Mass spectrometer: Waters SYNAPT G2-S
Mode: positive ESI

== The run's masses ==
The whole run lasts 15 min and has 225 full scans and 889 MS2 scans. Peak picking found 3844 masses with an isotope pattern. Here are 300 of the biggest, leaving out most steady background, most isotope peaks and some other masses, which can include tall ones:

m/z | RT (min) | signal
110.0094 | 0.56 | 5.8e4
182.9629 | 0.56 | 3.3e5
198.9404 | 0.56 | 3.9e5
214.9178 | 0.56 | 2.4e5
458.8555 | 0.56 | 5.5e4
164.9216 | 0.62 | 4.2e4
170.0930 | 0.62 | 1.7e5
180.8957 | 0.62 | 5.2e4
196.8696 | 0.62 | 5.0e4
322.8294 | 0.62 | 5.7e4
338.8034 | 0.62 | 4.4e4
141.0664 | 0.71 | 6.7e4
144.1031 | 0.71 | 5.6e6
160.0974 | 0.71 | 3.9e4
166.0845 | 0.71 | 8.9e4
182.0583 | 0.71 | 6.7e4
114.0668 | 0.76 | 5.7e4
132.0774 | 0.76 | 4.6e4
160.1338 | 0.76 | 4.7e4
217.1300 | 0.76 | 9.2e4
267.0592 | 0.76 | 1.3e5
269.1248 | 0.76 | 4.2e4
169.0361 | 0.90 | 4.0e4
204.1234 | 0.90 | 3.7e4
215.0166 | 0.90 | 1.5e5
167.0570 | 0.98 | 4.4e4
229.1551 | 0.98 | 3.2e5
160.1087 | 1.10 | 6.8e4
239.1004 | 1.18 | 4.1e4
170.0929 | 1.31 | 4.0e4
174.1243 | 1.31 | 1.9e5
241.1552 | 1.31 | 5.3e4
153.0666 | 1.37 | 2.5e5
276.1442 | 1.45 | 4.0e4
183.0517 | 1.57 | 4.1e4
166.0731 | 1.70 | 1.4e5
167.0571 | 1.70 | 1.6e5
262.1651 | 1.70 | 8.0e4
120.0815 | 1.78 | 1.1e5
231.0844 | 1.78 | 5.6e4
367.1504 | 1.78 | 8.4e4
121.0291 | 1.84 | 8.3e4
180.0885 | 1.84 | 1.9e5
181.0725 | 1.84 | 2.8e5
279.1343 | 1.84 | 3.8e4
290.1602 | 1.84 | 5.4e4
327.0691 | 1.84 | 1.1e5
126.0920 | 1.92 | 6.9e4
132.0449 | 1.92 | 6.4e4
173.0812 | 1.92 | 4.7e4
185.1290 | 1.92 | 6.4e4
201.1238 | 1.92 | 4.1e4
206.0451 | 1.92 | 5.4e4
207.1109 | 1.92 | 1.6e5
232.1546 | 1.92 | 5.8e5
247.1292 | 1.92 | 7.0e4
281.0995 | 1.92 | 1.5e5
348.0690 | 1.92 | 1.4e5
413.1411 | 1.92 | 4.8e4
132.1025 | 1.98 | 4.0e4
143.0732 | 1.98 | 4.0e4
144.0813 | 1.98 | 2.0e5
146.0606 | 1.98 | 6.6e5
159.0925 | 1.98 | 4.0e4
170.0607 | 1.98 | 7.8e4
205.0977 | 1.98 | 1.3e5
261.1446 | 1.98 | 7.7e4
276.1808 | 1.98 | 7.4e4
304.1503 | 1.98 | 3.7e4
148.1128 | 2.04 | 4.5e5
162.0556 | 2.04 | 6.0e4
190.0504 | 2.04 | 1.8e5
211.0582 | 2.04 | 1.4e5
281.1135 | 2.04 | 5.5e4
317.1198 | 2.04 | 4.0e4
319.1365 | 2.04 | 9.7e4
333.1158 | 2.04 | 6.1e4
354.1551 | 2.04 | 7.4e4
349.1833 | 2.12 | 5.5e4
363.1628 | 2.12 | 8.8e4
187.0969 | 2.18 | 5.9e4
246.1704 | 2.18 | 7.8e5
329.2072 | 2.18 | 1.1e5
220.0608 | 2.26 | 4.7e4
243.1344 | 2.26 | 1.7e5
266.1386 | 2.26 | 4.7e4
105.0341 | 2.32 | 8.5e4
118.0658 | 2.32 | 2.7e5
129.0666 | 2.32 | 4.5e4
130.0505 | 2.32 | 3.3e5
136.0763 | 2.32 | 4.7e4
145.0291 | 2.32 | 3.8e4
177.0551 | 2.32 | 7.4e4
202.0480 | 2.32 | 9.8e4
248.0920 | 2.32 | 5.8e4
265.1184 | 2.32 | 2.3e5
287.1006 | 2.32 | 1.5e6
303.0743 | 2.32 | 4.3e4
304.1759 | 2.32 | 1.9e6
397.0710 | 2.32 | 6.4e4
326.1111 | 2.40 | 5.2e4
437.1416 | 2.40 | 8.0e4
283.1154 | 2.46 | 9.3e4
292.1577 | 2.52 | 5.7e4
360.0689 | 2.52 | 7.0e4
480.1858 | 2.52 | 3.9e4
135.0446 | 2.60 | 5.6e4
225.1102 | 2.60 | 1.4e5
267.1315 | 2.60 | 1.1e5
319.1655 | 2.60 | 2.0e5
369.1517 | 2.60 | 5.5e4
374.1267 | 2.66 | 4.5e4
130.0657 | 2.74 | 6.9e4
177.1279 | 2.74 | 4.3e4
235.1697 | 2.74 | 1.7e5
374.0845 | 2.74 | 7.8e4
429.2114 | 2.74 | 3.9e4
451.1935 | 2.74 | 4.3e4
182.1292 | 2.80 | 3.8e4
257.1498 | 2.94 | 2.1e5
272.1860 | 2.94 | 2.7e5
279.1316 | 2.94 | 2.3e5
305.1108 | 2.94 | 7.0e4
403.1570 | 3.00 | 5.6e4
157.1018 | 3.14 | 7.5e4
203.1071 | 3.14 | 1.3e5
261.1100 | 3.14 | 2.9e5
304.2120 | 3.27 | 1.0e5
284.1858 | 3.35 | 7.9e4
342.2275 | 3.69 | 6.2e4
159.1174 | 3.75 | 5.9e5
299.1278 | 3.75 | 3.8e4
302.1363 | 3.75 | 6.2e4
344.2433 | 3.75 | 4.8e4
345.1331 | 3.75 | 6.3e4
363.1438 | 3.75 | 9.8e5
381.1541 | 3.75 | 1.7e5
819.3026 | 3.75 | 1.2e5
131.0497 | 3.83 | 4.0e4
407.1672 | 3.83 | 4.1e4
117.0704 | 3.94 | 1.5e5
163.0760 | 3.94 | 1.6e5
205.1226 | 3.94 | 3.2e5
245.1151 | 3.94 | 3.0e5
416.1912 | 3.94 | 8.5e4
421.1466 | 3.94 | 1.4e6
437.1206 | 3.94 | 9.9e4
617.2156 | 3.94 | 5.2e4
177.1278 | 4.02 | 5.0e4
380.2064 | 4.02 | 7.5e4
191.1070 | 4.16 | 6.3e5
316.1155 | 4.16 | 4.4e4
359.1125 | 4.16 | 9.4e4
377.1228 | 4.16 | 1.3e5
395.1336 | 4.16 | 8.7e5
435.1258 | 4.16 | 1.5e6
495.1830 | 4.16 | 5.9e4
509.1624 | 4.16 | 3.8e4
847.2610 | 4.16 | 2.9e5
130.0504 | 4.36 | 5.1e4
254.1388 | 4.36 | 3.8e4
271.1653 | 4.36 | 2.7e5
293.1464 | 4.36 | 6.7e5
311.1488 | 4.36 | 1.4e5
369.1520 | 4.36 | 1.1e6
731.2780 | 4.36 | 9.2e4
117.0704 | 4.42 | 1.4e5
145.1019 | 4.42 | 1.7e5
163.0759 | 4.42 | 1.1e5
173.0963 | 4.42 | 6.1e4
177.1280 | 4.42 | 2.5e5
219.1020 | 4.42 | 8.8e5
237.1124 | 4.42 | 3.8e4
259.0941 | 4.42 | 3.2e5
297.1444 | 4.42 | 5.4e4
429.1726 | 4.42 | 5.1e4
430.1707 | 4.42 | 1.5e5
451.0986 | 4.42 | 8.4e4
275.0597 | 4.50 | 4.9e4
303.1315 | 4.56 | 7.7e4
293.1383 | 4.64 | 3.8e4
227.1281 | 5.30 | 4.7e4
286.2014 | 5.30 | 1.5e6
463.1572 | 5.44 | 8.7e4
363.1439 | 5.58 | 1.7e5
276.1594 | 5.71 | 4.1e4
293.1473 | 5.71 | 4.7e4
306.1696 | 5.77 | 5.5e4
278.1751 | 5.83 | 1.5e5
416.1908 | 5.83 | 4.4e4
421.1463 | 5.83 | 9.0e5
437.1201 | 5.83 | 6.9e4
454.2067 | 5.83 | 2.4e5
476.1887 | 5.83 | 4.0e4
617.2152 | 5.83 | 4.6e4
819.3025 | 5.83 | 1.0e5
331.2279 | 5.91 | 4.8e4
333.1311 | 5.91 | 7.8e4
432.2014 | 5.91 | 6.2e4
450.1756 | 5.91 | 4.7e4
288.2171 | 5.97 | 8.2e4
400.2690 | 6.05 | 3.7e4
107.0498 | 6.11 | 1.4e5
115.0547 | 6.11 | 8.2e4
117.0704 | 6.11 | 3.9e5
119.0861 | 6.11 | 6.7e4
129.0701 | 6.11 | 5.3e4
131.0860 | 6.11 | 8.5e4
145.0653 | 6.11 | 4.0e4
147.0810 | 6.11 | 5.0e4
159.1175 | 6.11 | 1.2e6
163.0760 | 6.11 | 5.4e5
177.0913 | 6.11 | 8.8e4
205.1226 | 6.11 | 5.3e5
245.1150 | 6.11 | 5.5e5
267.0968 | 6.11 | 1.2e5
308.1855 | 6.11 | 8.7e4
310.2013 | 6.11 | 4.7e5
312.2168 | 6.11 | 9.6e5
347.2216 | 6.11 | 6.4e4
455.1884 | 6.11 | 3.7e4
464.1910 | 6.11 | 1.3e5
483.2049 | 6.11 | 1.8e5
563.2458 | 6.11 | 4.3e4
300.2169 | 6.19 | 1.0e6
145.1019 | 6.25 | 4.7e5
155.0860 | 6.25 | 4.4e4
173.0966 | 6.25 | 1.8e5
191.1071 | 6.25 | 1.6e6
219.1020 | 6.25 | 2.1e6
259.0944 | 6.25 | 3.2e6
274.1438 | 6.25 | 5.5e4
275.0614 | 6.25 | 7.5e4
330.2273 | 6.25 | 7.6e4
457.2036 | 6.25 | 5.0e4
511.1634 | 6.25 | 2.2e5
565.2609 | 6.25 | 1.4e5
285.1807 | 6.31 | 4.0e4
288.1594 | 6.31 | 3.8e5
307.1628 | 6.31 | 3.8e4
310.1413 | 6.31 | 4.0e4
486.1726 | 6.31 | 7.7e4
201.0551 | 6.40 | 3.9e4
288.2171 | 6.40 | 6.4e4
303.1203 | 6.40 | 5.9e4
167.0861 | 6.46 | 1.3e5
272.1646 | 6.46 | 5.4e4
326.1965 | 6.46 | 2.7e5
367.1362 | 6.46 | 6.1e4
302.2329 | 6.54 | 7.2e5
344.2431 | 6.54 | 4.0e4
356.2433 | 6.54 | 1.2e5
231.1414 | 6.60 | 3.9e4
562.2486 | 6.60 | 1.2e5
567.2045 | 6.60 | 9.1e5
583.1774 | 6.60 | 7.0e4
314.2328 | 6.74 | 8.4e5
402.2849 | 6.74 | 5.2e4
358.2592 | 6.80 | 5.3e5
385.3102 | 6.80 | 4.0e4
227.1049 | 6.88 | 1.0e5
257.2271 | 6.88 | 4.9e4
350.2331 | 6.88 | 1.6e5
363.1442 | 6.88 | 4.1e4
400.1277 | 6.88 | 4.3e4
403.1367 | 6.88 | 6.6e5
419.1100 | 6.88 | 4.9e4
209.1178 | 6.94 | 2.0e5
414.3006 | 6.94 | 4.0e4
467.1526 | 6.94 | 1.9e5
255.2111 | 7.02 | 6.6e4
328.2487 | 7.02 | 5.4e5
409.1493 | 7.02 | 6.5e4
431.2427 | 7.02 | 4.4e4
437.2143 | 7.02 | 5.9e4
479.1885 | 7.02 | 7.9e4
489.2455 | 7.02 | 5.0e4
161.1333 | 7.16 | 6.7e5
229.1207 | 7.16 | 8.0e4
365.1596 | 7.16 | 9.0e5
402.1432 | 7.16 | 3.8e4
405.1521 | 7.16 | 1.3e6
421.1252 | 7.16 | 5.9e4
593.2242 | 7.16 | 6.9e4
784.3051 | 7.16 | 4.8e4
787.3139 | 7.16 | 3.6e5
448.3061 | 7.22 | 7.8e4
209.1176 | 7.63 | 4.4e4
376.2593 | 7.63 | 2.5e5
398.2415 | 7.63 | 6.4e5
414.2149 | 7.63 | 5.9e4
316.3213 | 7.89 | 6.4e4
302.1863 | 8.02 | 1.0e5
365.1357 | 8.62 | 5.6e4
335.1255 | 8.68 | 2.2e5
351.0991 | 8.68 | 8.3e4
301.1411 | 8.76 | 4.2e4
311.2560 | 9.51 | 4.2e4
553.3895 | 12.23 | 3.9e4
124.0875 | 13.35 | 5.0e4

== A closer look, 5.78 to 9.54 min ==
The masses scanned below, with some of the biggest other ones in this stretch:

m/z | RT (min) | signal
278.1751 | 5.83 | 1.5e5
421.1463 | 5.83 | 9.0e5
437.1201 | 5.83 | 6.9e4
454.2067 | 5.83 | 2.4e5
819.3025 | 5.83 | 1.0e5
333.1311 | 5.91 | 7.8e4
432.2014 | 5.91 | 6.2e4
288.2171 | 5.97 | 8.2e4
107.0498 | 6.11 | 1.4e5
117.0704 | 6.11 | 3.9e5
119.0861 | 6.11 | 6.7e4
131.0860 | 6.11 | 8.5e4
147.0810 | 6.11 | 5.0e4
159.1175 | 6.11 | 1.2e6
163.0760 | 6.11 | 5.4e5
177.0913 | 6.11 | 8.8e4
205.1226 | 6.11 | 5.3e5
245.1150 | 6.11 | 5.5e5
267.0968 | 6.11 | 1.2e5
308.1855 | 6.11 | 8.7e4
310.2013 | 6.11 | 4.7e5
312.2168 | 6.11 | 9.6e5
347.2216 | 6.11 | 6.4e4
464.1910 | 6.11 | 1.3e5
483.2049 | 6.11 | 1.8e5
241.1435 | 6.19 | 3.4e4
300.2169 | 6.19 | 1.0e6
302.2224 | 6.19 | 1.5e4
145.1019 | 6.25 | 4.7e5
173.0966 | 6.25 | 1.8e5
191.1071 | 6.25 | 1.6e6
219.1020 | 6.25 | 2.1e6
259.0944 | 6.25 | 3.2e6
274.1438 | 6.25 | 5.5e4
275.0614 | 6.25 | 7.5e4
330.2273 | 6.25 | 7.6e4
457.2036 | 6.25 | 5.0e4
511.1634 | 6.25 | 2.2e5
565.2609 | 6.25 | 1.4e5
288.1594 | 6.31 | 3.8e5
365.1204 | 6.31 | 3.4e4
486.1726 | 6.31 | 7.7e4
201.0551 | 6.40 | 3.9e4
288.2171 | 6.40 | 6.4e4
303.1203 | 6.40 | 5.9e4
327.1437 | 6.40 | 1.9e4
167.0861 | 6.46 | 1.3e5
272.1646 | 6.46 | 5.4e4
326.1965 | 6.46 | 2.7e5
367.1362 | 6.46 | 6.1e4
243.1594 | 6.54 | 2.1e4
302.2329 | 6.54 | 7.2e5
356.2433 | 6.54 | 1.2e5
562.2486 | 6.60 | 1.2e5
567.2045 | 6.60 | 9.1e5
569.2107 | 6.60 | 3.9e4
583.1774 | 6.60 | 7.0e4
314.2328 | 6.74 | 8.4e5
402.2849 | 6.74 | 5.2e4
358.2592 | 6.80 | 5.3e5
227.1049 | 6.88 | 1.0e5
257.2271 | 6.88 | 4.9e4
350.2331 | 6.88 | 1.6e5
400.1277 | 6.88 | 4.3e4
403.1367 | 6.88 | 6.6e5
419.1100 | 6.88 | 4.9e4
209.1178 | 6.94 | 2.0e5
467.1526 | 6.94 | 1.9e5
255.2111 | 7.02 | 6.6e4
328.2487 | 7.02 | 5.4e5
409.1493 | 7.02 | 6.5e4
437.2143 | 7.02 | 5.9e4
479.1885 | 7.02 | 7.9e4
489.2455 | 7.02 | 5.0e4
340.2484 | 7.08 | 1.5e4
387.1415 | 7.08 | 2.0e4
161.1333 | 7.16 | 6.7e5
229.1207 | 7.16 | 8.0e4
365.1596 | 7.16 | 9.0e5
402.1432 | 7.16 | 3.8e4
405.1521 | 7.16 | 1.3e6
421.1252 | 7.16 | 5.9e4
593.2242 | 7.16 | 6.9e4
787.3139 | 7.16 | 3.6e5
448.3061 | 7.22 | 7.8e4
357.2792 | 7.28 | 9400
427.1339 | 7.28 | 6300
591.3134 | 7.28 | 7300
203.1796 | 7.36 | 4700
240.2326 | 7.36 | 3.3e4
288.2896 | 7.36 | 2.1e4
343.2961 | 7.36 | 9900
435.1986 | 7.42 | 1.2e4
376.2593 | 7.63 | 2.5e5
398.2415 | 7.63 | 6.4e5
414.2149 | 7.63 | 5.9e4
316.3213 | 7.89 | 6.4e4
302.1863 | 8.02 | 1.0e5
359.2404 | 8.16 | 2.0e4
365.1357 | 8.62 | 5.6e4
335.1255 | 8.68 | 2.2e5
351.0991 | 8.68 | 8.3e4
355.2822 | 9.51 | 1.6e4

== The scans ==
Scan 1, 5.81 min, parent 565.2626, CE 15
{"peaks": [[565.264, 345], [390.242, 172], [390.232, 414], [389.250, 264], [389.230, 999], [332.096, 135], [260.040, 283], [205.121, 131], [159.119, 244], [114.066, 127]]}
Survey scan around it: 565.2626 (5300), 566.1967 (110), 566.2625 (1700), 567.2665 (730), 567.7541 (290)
Ion C27H42NaO11+, likely [M+Na]+ of C27H42O11; structure open. Likely class: Steroids and steroid derivatives. This scan alone may not settle the call.
Peak assignments: 389.230: C21H34NaO5+; 565.264: precursor
Candidates for C27H42O11 [M+Na]+, with the chance of each: Cortolone-3-glucuronide, CC12CC(OC3OC(C(=O)O)C(O)C(O)C3O)CCC1CCC1C2C(=O)CC2(C)C1CCC2(O)C(O)CO: 19%; CC12CCC(O)CC1CCC1C2C(O)CC2(C)C1CCC2(O)C(=O)COC1OC(C(=O)O)C(O)C(O)C1O: 10%; CC12CCC(OC3OC(C(=O)O)C(O)C(O)C3O)CC1CCC1C2C(O)CC2(C)C1CCC2(O)C(=O)CO: 7%; CC12CC(=O)C(OC3OC(C(=O)O)C(O)C(O)C3O)CC1CCC1C2C(O)CC2(C)C1CCC2(O)CCO: 5%; other: 59%

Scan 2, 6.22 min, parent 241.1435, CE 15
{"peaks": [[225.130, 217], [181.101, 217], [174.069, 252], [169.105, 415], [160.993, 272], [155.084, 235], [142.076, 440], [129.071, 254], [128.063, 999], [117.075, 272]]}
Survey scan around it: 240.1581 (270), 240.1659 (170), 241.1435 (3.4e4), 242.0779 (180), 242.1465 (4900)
Not annotated.

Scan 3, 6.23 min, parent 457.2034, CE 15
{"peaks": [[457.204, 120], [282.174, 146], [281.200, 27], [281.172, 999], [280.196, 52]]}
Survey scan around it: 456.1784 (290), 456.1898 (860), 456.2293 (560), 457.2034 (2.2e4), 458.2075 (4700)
Likely metal adduct ion.

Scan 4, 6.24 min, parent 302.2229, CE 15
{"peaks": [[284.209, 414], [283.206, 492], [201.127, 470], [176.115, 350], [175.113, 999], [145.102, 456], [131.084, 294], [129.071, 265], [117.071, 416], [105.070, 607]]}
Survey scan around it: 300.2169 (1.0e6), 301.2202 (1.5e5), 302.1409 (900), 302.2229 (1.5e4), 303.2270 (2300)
Tentative composition C16H30NO4+. The selected precursor is its M+2 isotope peak.

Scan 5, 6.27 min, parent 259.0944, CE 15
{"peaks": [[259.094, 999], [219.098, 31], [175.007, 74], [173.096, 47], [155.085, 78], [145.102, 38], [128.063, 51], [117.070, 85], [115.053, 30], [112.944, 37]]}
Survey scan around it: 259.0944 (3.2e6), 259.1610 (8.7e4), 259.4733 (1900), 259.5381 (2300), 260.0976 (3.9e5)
Composition C13H16NaO4+; not identified further. This ion alone may not settle the call.
Peak assignments: 117.070: C9H9+; 145.102: C11H13+; 155.085: C12H11+; 173.096: C12H13O+ (CH3NaO3 lost); 259.094: precursor

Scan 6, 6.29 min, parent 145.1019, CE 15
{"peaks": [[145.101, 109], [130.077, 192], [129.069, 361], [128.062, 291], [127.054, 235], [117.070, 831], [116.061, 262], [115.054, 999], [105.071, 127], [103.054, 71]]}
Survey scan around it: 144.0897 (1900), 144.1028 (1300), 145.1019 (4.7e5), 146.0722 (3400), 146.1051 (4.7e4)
Comes out with scan 5, whose fragments include this mass, so it may be a piece broken off in the ion source. Going by this scan only: Composition C11H13+; not identified further.
Peak assignments: 103.054: C8H7+ (C3H6 lost); 105.071: C8H9+ (C3H4 lost); 115.054: C9H7+ (C2H6 lost); 117.070: C9H9+ (C2H4 lost); 129.069: C10H9+ (CH4 lost); 145.101: precursor

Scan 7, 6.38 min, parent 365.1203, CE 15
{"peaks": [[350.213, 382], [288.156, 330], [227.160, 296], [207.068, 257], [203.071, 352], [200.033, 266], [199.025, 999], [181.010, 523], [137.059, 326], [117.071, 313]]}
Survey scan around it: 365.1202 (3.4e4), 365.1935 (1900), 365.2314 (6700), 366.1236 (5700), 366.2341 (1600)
Tentative composition C16H22NaO8+.
Peak assignments: 117.071: C9H9+; 137.059: C8H9O2+; 181.010: C6H6NaO5+; 199.025: C8H7O6+; 203.071: C12H11O3+

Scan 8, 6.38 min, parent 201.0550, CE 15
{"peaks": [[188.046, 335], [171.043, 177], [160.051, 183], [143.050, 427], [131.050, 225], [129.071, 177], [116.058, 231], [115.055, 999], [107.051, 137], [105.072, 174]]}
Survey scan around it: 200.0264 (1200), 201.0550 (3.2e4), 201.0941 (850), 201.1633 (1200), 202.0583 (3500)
Composition C12H9O3+; not identified further. May be an in-source fragment.
Peak assignments: 115.055: C9H7+ (C3H2O3 lost); 129.071: C10H9+ (C2O3 lost); 131.050: C9H7O+ (C3H2O2 lost); 143.050: C10H7O+ (C2H2O2 lost); 171.043: C11H7O2+ (CH2O lost)

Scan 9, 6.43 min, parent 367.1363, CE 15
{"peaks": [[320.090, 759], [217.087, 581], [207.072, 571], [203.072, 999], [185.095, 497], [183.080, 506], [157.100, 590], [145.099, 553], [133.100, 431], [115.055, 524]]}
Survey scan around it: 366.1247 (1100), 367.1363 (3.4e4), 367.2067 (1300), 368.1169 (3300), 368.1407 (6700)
Small ions: 115.055 C9H7+.

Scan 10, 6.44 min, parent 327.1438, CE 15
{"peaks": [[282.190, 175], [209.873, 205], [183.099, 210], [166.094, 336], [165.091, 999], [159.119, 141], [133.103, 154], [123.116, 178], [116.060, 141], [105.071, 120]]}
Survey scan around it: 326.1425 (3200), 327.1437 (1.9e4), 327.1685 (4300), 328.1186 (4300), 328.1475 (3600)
Mass differences fit C6H10O5 to 165.091. Small ions: 105.071 C8H9+.

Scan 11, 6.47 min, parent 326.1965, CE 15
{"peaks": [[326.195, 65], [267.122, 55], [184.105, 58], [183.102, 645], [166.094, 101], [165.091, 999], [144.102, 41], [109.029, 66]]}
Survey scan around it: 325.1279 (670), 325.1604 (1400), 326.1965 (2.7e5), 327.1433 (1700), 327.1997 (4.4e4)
Tentative composition C17H28NO5+.
Peak assignments: 109.029: C6H5O2+; 144.102: C7H14NO2+; 165.091: C10H13O2+; 183.102: C10H15O3+; 267.122: C14H19O5+ (C3H9N lost); 326.195: precursor

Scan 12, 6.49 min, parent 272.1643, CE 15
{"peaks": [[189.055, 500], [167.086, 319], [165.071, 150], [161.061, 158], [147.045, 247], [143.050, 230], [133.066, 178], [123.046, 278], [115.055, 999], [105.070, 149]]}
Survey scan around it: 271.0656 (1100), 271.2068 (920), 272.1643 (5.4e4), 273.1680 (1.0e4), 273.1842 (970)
Tentative composition C17H22NO2+.
Peak assignments: 105.070: C8H9+; 115.055: C9H7+; 133.066: C9H9O+; 143.050: C10H7O+; 147.045: C9H7O2+; 161.061: C10H9O2+; 167.086: C13H11+

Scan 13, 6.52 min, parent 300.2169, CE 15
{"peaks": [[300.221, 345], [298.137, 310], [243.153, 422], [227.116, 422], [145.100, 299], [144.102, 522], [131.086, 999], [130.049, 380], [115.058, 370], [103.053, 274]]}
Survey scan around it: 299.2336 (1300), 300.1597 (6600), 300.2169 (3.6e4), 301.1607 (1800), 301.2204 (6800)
Tentative composition C16H30NO4+. This scan alone may not settle the call. Much of the strong signal is not assigned to this ion.

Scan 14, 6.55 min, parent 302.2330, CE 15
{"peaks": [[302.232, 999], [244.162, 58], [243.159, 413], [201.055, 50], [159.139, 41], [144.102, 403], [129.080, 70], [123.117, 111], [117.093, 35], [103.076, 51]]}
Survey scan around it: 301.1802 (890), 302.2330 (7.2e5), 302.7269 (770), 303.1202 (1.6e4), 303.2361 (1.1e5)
Likely the lipid CAR 9:0 (C16H31NO4, [M+H]+).
Peak assignments: 103.076: C5H11O2+; 123.117: C9H15+; 144.102: C7H14NO2+; 159.139: C9H19O2+; 243.159: C13H23O4+ (C3H9N lost); 302.232: precursor

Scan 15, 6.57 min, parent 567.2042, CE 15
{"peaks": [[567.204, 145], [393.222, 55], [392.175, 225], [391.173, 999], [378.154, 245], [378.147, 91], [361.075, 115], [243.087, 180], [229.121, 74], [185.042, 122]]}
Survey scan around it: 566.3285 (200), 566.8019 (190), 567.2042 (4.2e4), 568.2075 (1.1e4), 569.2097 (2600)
Ion C25H36NaO13+, likely [M+Na]+ of C25H36O13; structure open. This scan alone may not settle the call.
Peak assignments: 185.042: C6H10NaO5+; 243.087: C11H15O6+; 391.173: C19H28NaO7+; 567.204: precursor

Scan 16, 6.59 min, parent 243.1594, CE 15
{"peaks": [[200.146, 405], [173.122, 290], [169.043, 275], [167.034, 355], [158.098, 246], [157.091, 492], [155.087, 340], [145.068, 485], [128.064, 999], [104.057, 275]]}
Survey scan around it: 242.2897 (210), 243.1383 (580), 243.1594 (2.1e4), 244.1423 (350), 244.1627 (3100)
Comes out with scan 14, which has this ion among its fragments, so it may be a piece broken off in the ion source. Going by this scan only: Tentative composition C13H23O4+. May be an in-source fragment. Much of the strong signal is not assigned to this ion.

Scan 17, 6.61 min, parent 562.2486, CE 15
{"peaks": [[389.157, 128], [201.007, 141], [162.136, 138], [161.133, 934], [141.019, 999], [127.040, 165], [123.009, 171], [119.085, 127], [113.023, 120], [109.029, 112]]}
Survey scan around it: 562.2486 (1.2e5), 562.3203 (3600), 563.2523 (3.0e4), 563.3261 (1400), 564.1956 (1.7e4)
Comes out with scan 15, and together they fit one molecule, C25H36O13, as [M+Na]+ there and [M+NH4]+ here. The ion is then C25H40NO13+.
Peak assignments: 109.029: C6H5O2+; 113.023: C5H5O3+; 119.085: C9H11+; 127.040: C6H7O3+; 141.019: C6H5O4+; 161.133: C12H17+

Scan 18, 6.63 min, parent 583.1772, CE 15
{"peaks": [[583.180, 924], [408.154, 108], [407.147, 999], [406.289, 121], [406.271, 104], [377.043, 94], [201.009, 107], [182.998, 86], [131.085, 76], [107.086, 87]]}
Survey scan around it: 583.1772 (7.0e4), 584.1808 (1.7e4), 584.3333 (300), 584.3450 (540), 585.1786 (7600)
Comes out with scan 15, and together they fit one molecule, C25H36O13, as [M+Na]+ there and [M+K]+ here. The ion is then C25H36KO13+.
Peak assignments: 107.086: C8H11+; 131.085: C10H11+; 407.147: C19H28KO7+; 583.180: precursor

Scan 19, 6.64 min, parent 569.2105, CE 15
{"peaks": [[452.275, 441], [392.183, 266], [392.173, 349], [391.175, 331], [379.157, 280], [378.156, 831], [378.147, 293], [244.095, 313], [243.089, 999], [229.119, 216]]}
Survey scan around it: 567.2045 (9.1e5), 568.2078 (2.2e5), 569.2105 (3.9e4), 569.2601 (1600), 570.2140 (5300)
No confident match or formula.

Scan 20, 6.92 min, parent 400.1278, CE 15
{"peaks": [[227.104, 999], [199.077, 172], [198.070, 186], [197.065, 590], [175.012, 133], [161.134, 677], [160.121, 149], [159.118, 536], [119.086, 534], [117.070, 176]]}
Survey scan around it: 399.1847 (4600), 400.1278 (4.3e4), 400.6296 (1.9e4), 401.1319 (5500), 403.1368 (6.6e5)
Small ions: 161.134 C12H17+, 159.118 C12H15+, 119.086 C9H11+.

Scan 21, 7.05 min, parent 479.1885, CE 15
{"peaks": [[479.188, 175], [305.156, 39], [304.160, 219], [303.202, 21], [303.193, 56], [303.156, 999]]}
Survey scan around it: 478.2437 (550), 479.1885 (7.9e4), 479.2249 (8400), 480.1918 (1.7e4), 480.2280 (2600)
Tentative formulas, best first: C23H29F2N4O3S+, score 0.19. Mass differences fit C6H8O6 to 303.156.

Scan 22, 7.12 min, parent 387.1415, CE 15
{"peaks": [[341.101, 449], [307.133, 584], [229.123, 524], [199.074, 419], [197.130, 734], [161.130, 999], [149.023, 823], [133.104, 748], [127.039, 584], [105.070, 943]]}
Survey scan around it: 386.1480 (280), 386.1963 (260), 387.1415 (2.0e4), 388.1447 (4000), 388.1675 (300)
Composition C19H24NaO7+; not identified further. This ion alone may not settle the call.
Peak assignments: 105.070: C8H9+; 127.039: C6H7O3+; 149.023: C8H5O3+; 229.123: C15H17O2+; 307.133: C18H20NaO3+ (CH4O4 lost); 341.101: C17H18NaO6+ (C2H6O lost)

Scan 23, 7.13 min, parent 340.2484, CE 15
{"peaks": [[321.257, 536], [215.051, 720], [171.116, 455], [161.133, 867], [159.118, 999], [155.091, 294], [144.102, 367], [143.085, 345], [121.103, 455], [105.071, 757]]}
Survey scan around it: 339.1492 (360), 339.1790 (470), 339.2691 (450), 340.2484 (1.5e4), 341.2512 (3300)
Tentative composition C19H34NO4+. Much of the strong signal is not assigned to this ion.

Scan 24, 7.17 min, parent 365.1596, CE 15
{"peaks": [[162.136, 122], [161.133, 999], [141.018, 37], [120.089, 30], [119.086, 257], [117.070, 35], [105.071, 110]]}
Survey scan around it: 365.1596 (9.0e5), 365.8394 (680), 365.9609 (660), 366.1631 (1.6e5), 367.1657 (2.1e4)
Ion C19H25O7+, likely [M+H]+ of C19H24O7; structure open.
Peak assignments: 105.071: C8H9+; 119.086: C9H11+; 161.133: C12H17+
Candidates, with the chance of each: CC(C)Cc1ccc(C(C)C(=O)OCC(O)C2OC(=O)C(O)=C2O)cc1 as [M+H]+: 25%; CC(C)Cc1ccc(C(C)C(=O)OC2OC(C(=O)O)C(O)C(O)C2O)cc1 as [M+H-H2O]+: 18%; CC(C)Cc1ccc(C(C)C(=O)OC2C(=O)C(=O)OC2C(O)CO)cc1 as [M+H]+: 7%; other: 50%

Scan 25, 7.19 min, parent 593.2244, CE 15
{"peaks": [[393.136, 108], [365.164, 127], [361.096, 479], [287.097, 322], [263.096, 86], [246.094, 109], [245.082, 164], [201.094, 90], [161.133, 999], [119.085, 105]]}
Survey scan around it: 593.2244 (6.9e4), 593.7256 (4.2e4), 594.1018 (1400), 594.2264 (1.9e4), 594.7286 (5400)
Likely multiply charged ion. This ion alone may not settle the call.

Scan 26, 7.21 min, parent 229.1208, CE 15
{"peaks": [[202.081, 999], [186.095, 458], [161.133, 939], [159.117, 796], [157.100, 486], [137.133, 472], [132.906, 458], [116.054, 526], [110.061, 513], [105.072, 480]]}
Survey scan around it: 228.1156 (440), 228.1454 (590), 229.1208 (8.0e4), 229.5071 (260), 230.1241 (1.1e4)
Composition C13H18NaO2+; not identified further. This ion alone may not settle the call. Much of the strong signal is not assigned to this ion.

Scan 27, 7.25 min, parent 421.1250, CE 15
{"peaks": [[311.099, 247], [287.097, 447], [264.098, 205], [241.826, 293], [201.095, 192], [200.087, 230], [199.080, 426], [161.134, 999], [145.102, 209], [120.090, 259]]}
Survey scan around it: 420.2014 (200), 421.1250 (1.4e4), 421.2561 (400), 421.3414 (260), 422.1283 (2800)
Tentative formulas, best first: C20H25N2O4S2+, score 0.16. Small ions: 145.102 C11H13+.

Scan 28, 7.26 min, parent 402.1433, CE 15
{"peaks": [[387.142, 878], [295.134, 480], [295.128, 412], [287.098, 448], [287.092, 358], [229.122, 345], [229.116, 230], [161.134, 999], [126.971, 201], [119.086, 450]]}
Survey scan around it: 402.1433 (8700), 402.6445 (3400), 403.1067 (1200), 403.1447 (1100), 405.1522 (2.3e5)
Likely multiply charged ion. This ion alone may not settle the call.

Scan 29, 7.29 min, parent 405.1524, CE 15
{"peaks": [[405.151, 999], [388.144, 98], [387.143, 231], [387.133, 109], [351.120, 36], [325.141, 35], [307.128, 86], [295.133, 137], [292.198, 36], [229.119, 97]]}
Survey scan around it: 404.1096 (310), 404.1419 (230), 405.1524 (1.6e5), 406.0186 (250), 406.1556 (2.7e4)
Ion C19H26NaO8+, likely [M+Na]+ of C19H26O8; structure open. Likely class: Organooxygen compounds. This scan alone may not settle the call.
Peak assignments: 229.119: C13H18NaO2+; 295.133: C17H20NaO3+; 325.141: C18H22NaO4+ (CH4O4 lost); 387.143: C19H24NaO7+ (H2O lost); 405.151: precursor
Candidates for C19H26O8 [M+Na]+, with the chance of each: CC(C)Cc1ccc(C(C)C(=O)OC2OC(C(=O)O)C(O)C(O)C2O)cc1: 43%; other: 57%

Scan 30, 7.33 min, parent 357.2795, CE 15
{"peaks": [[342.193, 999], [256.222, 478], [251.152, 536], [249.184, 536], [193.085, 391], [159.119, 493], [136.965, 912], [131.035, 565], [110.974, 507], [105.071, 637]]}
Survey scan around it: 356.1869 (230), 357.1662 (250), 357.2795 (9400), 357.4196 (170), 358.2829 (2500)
Composition C24H37O2+; not identified further. This scan alone may not settle the call. Much of the strong signal is not assigned to this ion.

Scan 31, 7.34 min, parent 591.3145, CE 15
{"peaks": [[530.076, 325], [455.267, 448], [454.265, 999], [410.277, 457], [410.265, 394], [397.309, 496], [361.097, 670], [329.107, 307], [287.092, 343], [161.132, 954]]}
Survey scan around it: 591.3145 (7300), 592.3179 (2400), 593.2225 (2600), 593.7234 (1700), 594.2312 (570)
Tentative composition C30H48NaO10+. This scan alone may not settle the call.

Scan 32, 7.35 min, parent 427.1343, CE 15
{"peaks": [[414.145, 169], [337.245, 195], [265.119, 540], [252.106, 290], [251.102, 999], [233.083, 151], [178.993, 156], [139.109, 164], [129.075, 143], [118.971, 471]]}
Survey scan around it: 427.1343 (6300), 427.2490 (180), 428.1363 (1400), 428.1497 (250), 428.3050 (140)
Mass differences fit C6H8O6 to 251.102.

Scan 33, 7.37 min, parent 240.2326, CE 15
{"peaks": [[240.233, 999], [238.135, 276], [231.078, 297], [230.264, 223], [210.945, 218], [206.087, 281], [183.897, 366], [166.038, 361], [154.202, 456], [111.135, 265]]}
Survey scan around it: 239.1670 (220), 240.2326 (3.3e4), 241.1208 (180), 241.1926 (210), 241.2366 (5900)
Composition C15H30NO+; not identified further. This scan alone may not settle the call. Much of the strong signal is not assigned to this ion.

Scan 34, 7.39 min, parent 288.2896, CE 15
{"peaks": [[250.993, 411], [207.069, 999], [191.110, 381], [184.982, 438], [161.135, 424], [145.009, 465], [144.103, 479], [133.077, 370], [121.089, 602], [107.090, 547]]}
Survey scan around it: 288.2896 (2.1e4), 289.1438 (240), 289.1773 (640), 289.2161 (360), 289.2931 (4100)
Tentative composition C17H38NO2+. This scan alone may not settle the call. Much of the strong signal is not assigned to this ion.

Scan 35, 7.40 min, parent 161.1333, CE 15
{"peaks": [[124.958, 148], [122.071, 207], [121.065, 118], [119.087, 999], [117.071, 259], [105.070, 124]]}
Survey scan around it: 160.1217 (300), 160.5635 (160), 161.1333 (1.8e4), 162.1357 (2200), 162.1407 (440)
This mass peaks at the same time as that of scan 24, which has this ion among its fragments, so it may be a piece formed before the scan. Going by this scan only: Tentative composition C12H17+.
Peak assignments: 105.070: C8H9+ (C4H8 lost); 117.071: C9H9+ (C3H8 lost); 119.087: C9H11+ (C3H6 lost)

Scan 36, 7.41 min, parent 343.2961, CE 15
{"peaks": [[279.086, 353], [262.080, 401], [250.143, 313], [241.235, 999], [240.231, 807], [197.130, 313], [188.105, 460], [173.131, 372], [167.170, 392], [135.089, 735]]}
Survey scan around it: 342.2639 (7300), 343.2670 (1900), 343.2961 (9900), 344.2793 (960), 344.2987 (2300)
Tentative composition C19H39N2O3+. Much of the strong signal is not assigned to this ion.

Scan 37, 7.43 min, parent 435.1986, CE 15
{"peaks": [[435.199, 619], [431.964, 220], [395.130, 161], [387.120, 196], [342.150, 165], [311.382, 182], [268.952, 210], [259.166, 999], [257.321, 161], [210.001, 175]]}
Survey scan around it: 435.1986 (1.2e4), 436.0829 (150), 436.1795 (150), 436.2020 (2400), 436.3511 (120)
Tentative composition C21H32NaO8+. Much of the strong signal is not assigned to this ion.

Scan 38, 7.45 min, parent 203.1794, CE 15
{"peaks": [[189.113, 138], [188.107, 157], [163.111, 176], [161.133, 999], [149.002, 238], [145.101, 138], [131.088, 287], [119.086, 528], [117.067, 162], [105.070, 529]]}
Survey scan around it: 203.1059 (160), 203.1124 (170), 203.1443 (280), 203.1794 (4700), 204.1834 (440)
Tentative composition C15H23+.
Peak assignments: 105.070: C8H9+ (C7H14 lost); 119.086: C9H11+ (C6H12 lost); 145.101: C11H13+ (C4H10 lost); 161.133: C12H17+ (C3H6 lost)

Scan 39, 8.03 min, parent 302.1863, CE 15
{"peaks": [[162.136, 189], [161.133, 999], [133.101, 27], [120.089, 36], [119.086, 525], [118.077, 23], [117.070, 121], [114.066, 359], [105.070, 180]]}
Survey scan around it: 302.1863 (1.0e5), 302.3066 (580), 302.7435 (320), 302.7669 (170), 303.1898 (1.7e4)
Ion C17H24N3O2+, likely [M+H]+ of C17H23N3O2; structure open. Likely class: Prenol lipids.
Peak assignments: 105.070: C8H9+; 114.066: C4H8N3O+; 117.070: C9H9+; 119.086: C9H11+; 161.133: C12H17+
Candidates for C17H23N3O2 [M+H]+, with the chance of each: CC(C)Cc1ccc(C(C)C(=O)NC2=NC(=O)CN2C)cc1: 28%; CC(C)Cc1ccc(C(C)C(=O)N(C)Cc2ncon2)cc1: 5%; other: 67%

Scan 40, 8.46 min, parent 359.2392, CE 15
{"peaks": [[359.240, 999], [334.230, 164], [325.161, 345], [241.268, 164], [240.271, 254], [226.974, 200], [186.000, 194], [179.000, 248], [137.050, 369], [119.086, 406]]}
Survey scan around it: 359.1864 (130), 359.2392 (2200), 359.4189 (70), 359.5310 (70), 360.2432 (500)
Small ions: 119.086 C9H11+.

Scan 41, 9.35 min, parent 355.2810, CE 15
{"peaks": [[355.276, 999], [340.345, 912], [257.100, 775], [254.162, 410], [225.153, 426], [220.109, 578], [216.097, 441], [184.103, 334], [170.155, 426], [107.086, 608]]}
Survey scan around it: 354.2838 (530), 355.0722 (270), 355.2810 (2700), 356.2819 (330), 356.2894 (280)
Small ions: 170.155 C10H20NO+, 107.086 C8H11+.

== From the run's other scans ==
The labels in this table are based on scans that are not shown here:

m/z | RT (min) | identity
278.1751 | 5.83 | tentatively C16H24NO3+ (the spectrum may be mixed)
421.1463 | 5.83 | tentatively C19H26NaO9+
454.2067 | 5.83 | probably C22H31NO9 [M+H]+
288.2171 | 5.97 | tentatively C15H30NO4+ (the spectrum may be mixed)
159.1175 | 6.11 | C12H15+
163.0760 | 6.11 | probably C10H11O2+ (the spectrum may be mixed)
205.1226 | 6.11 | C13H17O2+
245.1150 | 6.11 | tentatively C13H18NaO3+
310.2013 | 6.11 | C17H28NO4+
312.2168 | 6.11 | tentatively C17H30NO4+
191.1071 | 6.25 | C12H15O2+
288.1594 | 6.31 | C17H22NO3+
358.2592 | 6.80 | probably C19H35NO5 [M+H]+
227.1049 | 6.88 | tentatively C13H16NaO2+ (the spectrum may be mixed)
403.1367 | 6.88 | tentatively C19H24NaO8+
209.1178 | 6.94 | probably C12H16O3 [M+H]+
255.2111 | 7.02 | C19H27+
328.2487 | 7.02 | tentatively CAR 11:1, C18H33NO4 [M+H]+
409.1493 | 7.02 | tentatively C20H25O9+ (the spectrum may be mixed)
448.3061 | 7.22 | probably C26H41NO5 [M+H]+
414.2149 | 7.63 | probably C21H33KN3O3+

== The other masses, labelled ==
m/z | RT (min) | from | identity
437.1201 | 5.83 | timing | probably [M+K]+ of the molecule that gives 421.1463 (tentatively C19H26O9)
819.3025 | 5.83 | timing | probably [2M+Na]+ of the molecule that gives 421.1463 (tentatively C19H26O9)
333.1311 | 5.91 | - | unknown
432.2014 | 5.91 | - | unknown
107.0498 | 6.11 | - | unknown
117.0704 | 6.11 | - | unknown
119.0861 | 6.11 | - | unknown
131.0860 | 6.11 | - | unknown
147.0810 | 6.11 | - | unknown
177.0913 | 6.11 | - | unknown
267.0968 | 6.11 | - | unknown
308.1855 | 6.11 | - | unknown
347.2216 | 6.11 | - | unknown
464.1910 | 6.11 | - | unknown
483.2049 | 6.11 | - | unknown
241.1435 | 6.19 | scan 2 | unknown
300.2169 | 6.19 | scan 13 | tentatively C16H30NO4+ (the spectrum may be mixed)
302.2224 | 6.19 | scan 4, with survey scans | probably an isotope peak of 300.2169
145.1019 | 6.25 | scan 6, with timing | C11H13+, probably an in-source fragment of the molecule that gives 259.0944 (C13H16NaO4+)
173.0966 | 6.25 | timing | probably an in-source fragment of the molecule that gives 259.0944 (C13H16NaO4+)
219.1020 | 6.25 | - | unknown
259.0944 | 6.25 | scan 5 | probably C13H16NaO4+
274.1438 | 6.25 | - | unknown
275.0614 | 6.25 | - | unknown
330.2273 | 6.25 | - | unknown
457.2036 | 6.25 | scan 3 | probably a metal adduct ion
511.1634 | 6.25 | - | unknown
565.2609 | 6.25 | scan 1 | probably C27H42O11 [M+Na]+
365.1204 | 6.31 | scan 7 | tentatively C16H22NaO8+
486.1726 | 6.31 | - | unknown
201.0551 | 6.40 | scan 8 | C12H9O3+
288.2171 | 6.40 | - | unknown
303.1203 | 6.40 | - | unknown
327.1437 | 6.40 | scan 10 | unknown
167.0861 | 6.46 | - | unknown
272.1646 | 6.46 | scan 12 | tentatively C17H22NO2+
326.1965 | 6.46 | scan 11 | tentatively C17H28NO5+
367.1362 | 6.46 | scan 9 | unknown
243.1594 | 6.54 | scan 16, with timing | C13H23O4+, probably an in-source fragment of the molecule that gives 302.2329 (likely CAR 9:0)
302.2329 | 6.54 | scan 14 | likely CAR 9:0, C16H31NO4 [M+H]+
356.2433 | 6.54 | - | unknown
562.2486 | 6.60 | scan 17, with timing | probably [M+NH4]+ of the molecule that gives 567.2045 (C25H36O13)
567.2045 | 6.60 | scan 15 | probably C25H36O13 [M+Na]+
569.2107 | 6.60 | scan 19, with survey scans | probably an isotope peak of 567.2045
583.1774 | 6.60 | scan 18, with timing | probably [M+K]+ of the molecule that gives 567.2045 (C25H36O13)
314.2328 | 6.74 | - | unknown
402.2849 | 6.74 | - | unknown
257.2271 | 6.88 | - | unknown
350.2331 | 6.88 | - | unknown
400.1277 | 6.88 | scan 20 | unknown
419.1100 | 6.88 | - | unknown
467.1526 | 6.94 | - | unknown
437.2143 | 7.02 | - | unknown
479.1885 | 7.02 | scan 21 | unknown
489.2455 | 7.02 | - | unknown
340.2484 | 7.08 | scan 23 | tentatively C19H34NO4+ (the spectrum may be mixed)
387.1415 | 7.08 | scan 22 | probably C19H24NaO7+
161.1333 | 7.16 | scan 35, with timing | C12H17+, probably an in-source fragment of the molecule that gives 365.1596 (C19H24O7)
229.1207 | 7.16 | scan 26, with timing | C13H18NaO2+, probably an in-source fragment of the molecule that gives 405.1521 (C19H26O8)
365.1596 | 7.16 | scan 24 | probably C19H24O7 [M+H]+
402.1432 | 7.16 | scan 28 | probably a multiply charged ion
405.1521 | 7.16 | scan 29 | probably C19H26O8 [M+Na]+
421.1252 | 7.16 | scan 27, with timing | probably [M+K]+ of the molecule that gives 405.1521 (C19H26O8)
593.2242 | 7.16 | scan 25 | probably a multiply charged ion
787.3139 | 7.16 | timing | probably [2M+Na]+ of the molecule that gives 405.1521 (C19H26O8)
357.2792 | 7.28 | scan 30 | probably C24H37O2+ (the spectrum may be mixed)
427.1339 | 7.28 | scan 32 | unknown
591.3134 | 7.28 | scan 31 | tentatively C30H48NaO10+
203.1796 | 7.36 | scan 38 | tentatively C15H23+
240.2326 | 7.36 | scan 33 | probably C15H30NO+ (the spectrum may be mixed)
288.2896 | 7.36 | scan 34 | tentatively C17H38NO2+ (the spectrum may be mixed)
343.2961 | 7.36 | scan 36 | tentatively C19H39N2O3+ (the spectrum may be mixed)
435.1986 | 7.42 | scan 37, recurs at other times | tentatively C21H32NaO8+ (the spectrum may be mixed) (perhaps background, or a peak's tail)
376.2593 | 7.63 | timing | probably [M+H]+ of the molecule that gives 414.2149 (C21H33N3O3)
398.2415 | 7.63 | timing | probably [M+Na]+ of the molecule that gives 414.2149 (C21H33N3O3)
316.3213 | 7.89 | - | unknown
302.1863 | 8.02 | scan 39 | probably C17H23N3O2 [M+H]+
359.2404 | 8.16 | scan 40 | unknown
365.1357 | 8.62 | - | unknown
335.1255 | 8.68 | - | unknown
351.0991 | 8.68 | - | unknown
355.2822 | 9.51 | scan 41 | unknown

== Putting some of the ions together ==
- At 5.83 min, 3 masses probably come from one molecule, C19H26O9: 421.1463 [M+Na]+, 437.1201 [M+K]+ and 819.3025 [2M+Na]+.
- At 6.54 min, 2 masses probably come from one molecule, likely CAR 9:0 (C16H31NO4): 302.2329 [M+H]+ and 243.1594 fragment.
- At 6.60 min, 3 masses probably come from one molecule, C25H36O13: 567.2045 [M+Na]+, 562.2486 [M+NH4]+ and 583.1774 [M+K]+.
- At 7.16 min, 4 masses probably come from one molecule, C19H26O8: 405.1521 [M+Na]+, 421.1252 [M+K]+, 787.3139 [2M+Na]+ and 229.1207 fragment.
- At 7.16 min, 2 masses probably come from one molecule, C19H24O7: 365.1596 [M+H]+ and 161.1333 fragment.
- At 7.63 min, 3 masses probably come from one molecule, C21H33N3O3: 414.2149 [M+K]+, 376.2593 [M+H]+ and 398.2415 [M+Na]+.